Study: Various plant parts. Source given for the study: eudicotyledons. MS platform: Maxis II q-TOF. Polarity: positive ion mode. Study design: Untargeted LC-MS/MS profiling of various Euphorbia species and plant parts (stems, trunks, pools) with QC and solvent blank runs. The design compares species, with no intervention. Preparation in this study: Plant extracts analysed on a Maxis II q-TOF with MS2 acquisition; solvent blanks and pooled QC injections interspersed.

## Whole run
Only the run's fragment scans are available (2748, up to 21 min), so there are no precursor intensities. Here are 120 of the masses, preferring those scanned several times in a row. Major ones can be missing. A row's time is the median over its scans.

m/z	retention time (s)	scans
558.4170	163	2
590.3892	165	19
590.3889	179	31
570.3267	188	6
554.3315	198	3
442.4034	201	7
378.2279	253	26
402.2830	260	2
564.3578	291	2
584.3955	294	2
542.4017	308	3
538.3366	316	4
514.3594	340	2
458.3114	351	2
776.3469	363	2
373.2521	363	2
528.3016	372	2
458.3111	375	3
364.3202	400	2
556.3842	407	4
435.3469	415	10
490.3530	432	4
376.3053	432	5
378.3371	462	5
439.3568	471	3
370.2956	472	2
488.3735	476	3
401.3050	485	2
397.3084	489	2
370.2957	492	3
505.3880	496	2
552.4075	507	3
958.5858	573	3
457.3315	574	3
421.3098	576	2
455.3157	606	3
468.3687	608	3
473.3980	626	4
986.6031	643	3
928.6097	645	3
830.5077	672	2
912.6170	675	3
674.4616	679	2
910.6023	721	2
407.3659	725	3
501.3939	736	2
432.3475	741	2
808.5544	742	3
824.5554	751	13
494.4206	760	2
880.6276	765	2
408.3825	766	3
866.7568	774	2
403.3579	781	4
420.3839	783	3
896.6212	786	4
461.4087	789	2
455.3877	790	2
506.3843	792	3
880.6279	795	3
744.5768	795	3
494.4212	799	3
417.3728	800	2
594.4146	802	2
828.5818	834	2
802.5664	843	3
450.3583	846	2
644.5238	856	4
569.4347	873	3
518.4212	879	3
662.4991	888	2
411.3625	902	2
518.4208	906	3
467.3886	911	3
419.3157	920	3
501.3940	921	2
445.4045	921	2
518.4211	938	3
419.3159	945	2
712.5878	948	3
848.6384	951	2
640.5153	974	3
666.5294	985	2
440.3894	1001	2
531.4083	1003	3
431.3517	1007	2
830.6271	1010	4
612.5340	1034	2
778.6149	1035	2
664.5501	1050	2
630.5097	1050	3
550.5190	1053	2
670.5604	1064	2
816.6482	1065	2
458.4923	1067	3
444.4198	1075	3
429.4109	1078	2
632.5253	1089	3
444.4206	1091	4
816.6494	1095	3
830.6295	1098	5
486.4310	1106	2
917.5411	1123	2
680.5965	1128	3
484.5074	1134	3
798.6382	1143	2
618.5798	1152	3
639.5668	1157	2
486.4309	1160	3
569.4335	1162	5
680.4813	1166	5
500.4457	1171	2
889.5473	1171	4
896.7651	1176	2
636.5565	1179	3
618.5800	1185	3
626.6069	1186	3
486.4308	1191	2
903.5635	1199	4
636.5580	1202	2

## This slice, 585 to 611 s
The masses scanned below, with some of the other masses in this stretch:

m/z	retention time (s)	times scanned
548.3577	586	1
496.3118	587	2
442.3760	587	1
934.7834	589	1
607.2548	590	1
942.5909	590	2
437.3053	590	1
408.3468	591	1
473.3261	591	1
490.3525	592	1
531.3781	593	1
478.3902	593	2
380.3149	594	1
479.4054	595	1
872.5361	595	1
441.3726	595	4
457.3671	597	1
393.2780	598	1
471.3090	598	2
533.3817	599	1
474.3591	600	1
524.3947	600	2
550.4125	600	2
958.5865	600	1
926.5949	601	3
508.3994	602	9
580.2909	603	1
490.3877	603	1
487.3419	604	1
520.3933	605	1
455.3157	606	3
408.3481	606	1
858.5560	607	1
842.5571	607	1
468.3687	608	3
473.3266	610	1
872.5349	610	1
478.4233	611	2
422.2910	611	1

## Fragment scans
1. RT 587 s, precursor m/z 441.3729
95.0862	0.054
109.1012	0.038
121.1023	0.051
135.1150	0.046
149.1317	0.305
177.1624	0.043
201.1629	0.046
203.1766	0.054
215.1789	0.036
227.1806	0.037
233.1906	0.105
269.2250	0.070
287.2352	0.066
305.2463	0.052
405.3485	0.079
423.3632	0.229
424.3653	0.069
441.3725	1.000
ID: The ion is C30H49O2+. Estimated probability 0.98.

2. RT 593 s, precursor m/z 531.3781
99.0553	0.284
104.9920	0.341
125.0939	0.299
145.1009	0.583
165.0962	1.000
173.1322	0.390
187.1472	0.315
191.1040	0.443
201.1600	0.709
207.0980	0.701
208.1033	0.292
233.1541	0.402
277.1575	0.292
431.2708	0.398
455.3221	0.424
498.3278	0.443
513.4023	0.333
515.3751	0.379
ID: Ion formula probably C31H51N2O5+. This ion alone may not settle the call.

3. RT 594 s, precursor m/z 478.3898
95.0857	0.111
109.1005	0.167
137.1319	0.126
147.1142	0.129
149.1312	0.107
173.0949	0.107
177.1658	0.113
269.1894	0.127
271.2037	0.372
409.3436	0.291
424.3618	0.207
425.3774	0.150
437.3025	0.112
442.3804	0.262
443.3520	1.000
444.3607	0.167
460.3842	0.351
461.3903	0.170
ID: Ion formula probably C29H52NO4+. A better scan would help confirm this.

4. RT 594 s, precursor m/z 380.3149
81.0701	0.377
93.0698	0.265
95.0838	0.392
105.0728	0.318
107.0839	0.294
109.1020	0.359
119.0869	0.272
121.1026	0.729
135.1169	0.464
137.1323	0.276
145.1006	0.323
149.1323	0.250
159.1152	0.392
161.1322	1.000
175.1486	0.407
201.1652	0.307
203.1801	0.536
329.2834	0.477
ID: The ion is C23H42NO3+.

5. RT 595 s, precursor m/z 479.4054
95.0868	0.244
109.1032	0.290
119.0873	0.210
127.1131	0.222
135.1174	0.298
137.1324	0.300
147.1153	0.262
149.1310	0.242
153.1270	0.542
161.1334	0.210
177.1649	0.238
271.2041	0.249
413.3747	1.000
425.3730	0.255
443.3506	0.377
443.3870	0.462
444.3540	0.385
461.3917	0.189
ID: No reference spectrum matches. No confident formula. Mass differences fit 3 H2O to 425.3730. Fragments with one fitting formula: 137.1324 C10H17+.

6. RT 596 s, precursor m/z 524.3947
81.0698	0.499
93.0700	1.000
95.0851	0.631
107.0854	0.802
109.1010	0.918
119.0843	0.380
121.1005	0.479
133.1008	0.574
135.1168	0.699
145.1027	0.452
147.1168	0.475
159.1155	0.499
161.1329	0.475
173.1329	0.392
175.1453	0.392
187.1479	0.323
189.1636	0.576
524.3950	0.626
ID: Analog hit: a known compound | CCC1C(O)C2C(CC(O)C3(C)C(C(C)CC(C)C(=O)O)CCC23)C2(C)CCC(O)CC12 | [M+NH4]+ | delta +56.0262 | +C3H4O. Ion C30H54NO6+, neutral C30H50O6. Treat the relationship as a lead only.

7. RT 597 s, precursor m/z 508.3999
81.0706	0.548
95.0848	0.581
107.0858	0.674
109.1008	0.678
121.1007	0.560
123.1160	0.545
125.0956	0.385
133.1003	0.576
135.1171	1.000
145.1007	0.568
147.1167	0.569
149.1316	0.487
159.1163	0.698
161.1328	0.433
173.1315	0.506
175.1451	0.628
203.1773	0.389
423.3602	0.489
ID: C30H54NO5+; most likely C30H50O5 as [M+NH4]+. No structure assigned. Estimated probability 0.97.

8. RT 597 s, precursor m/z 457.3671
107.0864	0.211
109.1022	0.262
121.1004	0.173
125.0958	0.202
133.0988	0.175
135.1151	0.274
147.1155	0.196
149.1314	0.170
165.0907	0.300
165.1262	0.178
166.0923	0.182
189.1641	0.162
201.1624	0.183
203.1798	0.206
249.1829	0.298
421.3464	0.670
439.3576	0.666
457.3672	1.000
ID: The ion is C30H49O3+. A better scan would help confirm this. Estimated probability 0.98.

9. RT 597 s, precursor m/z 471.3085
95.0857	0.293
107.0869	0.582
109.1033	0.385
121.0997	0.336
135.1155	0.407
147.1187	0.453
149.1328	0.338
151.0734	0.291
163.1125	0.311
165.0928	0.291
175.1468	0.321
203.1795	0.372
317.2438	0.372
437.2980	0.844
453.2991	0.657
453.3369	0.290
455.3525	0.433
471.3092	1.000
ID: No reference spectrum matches. No confident formula. Mass differences fit H2O to 453.2991. Fragments with one fitting formula: 95.0857 C7H11+.

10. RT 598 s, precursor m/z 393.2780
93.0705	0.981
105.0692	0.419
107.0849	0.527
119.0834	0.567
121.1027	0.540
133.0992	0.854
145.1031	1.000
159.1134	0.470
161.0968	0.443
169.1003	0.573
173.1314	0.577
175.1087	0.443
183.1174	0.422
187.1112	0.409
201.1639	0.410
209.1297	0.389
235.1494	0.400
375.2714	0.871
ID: The ion is C27H37O2+. A better scan would help confirm this.

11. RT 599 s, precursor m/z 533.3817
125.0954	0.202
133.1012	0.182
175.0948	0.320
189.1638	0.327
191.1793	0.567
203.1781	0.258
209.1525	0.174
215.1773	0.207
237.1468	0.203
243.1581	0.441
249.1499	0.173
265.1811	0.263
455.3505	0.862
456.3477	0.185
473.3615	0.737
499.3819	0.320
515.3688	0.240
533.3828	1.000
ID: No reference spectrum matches. No confident formula. Mass differences fit C2H4O2 to 473.3615.

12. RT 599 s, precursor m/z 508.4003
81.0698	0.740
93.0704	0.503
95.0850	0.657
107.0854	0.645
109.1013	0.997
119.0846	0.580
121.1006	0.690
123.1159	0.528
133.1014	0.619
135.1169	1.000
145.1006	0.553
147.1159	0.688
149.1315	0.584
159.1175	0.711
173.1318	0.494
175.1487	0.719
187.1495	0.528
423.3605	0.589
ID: Assigned ions: 109.1013 C8H13+, 107.0854 C8H11+, 95.0850 C7H11+, 81.0698 C6H9+. C30H54NO5+; most likely C30H50O5 as [M+NH4]+. No structure assigned. Estimated probability 0.97.

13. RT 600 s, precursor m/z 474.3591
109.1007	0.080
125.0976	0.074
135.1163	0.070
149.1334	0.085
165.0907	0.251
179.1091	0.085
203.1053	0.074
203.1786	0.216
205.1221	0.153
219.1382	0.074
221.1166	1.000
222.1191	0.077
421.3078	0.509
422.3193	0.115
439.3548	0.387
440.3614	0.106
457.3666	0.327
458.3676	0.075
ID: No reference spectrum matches. No confident formula. Fragments with one fitting formula: 109.1007 C8H13+.

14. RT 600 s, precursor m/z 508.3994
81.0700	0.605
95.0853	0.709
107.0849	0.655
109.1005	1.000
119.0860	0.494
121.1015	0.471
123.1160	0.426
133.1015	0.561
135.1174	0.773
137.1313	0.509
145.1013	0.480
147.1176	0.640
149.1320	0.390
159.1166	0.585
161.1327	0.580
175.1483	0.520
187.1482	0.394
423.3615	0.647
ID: Assigned product ions: 109.1005 C8H13+, 107.0849 C8H11+, 95.0853 C7H11+. C30H54NO5+; most likely C30H50O5 as [M+NH4]+. No structure assigned. Estimated probability 0.97.

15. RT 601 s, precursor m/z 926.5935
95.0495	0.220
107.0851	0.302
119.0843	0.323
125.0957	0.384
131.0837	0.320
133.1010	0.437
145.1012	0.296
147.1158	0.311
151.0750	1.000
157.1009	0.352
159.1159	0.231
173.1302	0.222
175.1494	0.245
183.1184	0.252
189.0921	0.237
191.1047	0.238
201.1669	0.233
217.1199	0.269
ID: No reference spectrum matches. No confident formula. Fragments with one fitting formula: 157.1009 C12H13+, 145.1012 C11H13+, 107.0851 C8H11+, 95.0495 C6H7O+.

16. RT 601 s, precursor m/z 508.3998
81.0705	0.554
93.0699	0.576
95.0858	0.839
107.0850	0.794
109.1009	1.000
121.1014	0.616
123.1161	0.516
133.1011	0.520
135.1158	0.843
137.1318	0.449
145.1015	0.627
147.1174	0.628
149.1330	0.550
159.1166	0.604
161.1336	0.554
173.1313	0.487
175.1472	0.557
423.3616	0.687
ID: Assigned product ions: 145.1015 C11H13+, 109.1009 C8H13+, 107.0850 C8H11+, 95.0858 C7H11+, 93.0699 C7H9+, 81.0705 C6H9+. C30H54NO5+; most likely C30H50O5 as [M+NH4]+. No structure assigned. Estimated probability 0.96.

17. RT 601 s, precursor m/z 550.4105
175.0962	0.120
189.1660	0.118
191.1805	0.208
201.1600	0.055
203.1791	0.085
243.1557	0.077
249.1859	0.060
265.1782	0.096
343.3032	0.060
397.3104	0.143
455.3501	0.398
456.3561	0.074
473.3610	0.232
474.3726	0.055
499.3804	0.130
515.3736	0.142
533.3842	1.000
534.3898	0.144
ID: Ion formula probably C32H56NO6+. This ion alone may not settle the call. Estimated probability 0.61.

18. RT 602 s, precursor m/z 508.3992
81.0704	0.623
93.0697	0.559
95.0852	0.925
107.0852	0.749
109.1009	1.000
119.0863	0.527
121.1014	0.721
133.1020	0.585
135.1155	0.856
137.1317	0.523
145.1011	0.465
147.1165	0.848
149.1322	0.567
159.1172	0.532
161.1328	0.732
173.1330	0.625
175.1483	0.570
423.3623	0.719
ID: C30H54NO5+; most likely C30H50O5 as [M+NH4]+. No structure assigned. Estimated probability 0.96.

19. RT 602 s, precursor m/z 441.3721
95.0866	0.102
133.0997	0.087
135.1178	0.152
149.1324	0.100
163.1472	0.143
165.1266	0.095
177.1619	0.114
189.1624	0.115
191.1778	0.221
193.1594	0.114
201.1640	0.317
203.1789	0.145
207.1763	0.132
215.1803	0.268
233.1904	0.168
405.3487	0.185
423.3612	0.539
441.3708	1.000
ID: The ion is C30H49O2+. Estimated probability 1.00.
Candidates, with the chance of each:
- Protopanaxatriol, CC(C)=CCCC(C)(O)C1CCC2(C)C1C(O)CC1C3(C)CCC(O)C(C)(C)C3C(O)CC12C as [M+H-2H2O]+ (0.25)
- Betulinaldehyde, C=C(C)C1CCC2(C=O)CCC3(C)C(CCC4C5(C)CCC(O)C(C)(C)C5CCC43C)C12 as [M+H]+ (0.04)
- Soyaspongenol C, CC1(C)C=CC2(C)CCC3(C)C(=CCC4C5(C)CCC(O)C(C)(CO)C5CCC43C)C2C1 as [M+H]+ (0.04)
- other (0.67)

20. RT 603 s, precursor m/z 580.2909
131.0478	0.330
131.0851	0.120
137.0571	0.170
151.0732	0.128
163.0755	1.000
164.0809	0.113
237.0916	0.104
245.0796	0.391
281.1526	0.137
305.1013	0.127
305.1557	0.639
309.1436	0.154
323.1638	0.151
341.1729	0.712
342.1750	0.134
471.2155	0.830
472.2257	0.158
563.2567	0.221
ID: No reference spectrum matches. No confident formula. Fragments with one fitting formula: 131.0851 C10H11+.

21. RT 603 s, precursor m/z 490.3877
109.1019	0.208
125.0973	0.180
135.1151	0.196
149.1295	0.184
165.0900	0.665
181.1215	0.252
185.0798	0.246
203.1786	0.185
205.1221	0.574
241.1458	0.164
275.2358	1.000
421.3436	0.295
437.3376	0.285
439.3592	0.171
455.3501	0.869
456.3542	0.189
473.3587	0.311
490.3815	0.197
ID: Ion formula probably C30H52NO4+. Estimated probability 0.63.

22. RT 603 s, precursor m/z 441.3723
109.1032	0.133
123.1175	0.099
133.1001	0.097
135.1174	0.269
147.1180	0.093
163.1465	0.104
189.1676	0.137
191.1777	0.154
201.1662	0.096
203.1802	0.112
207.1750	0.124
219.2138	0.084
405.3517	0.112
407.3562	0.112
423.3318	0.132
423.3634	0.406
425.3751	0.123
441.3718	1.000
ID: The ion is C30H49O2+.

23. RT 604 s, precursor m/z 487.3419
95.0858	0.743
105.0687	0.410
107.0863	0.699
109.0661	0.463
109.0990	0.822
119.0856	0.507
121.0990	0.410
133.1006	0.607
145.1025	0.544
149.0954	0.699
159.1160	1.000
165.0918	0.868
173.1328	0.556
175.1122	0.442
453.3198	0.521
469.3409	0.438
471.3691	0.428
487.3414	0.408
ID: Peaks explained: 165.0918 C10H13O2+, 149.0954 C10H13O+, 107.0863 C8H11+, 95.0858 C7H11+. The ion is C30H47O5+. Estimated probability 0.99.

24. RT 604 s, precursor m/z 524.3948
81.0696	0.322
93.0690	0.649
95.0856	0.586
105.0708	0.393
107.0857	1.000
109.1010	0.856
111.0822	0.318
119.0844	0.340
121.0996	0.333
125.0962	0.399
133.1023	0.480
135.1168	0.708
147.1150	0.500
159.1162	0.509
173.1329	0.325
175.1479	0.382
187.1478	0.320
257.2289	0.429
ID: Peaks explained: 109.1010 C8H13+, 107.0857 C8H11+, 95.0856 C7H11+, 93.0690 C7H9+. The ion is C30H54NO6+. Estimated probability 0.97.

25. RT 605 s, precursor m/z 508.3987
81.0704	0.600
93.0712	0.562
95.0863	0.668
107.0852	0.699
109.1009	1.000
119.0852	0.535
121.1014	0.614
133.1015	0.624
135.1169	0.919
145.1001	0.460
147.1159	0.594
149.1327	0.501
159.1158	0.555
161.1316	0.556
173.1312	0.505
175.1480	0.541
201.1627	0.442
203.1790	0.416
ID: C30H54NO5+; most likely C30H50O5 as [M+NH4]+. No structure assigned. Estimated probability 0.96.

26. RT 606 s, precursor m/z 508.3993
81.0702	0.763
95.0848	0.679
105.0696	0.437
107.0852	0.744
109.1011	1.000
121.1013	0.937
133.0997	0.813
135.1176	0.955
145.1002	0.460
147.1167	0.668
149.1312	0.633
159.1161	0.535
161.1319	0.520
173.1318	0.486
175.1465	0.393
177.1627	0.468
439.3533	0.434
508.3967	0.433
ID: C30H54NO5+; most likely C30H50O5 as [M+NH4]+. No structure assigned. Estimated probability 0.96.

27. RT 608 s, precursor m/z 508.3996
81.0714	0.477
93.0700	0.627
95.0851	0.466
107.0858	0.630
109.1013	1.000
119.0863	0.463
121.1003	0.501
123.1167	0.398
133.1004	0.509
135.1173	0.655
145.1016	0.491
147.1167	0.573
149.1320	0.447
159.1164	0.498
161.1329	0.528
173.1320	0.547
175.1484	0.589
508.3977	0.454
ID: C30H54NO5+; most likely C30H50O5 as [M+NH4]+. No structure assigned. A better scan would help confirm this. Estimated probability 0.87.

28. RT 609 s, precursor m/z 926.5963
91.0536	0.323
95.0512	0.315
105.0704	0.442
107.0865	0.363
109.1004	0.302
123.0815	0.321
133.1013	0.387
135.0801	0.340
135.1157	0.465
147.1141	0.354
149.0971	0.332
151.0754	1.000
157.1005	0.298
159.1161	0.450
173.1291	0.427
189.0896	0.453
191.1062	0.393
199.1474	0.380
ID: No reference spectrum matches. No confident formula. Fragments with one fitting formula: 157.1005 C12H13+, 109.1004 C8H13+, 105.0704 C8H9+, 91.0536 C7H7+.

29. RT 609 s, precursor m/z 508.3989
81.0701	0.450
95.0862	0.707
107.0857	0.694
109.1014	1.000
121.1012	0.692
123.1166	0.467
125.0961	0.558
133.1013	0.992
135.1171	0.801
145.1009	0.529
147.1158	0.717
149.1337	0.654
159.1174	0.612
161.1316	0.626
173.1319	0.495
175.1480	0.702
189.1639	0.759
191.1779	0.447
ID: Assigned product ions: 189.1639 C14H21+, 145.1009 C11H13+, 125.0961 C8H13O+, 109.1014 C8H13+, 107.0857 C8H11+, 95.0862 C7H11+. C30H54NO5+; most likely C30H50O5 as [M+NH4]+. No structure assigned. Estimated probability 0.96.

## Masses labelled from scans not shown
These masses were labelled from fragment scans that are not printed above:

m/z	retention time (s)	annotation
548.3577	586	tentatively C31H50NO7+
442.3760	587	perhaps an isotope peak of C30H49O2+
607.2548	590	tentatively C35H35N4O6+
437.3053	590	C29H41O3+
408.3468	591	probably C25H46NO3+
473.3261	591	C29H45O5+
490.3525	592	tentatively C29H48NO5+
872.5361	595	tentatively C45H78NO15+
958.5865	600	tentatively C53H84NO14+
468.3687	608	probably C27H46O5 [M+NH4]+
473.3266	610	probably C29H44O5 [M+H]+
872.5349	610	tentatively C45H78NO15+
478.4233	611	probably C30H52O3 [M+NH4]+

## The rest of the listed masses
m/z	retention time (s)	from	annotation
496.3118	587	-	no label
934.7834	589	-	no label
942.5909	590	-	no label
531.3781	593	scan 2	tentatively C31H51N2O5+
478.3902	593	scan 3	tentatively C29H52NO4+
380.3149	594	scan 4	probably C23H42NO3+
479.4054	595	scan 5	no label
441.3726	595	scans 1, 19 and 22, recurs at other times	C30H49O2+ (perhaps background, or a peak's tail)
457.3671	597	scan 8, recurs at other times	probably C30H49O3+ (perhaps background, or a peak's tail)
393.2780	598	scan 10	probably C27H37O2+
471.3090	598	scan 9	no label
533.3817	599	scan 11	no label
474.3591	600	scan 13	no label
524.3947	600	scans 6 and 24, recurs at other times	probably C30H50O6 [M+NH4]+ (perhaps background, or a peak's tail)
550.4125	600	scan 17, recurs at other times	tentatively C32H56NO6+ (perhaps background, or a peak's tail)
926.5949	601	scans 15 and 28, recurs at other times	no label (perhaps background, or a peak's tail)
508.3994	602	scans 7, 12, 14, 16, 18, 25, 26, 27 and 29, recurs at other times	probably C30H50O5 [M+NH4]+ (perhaps background, or a peak's tail)
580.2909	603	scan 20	no label
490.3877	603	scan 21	tentatively C30H52NO4+
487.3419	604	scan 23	C30H47O5+
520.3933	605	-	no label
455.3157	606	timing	probably [M+H-H2O]+ of the molecule that gives 473.3266 (C29H44O5)
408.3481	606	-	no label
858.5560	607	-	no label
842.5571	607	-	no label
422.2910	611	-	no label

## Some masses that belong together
- At 610 s, 2 masses probably come from one molecule, C29H44O5: 473.3266 [M+H]+ and 455.3157 [M+H-H2O]+.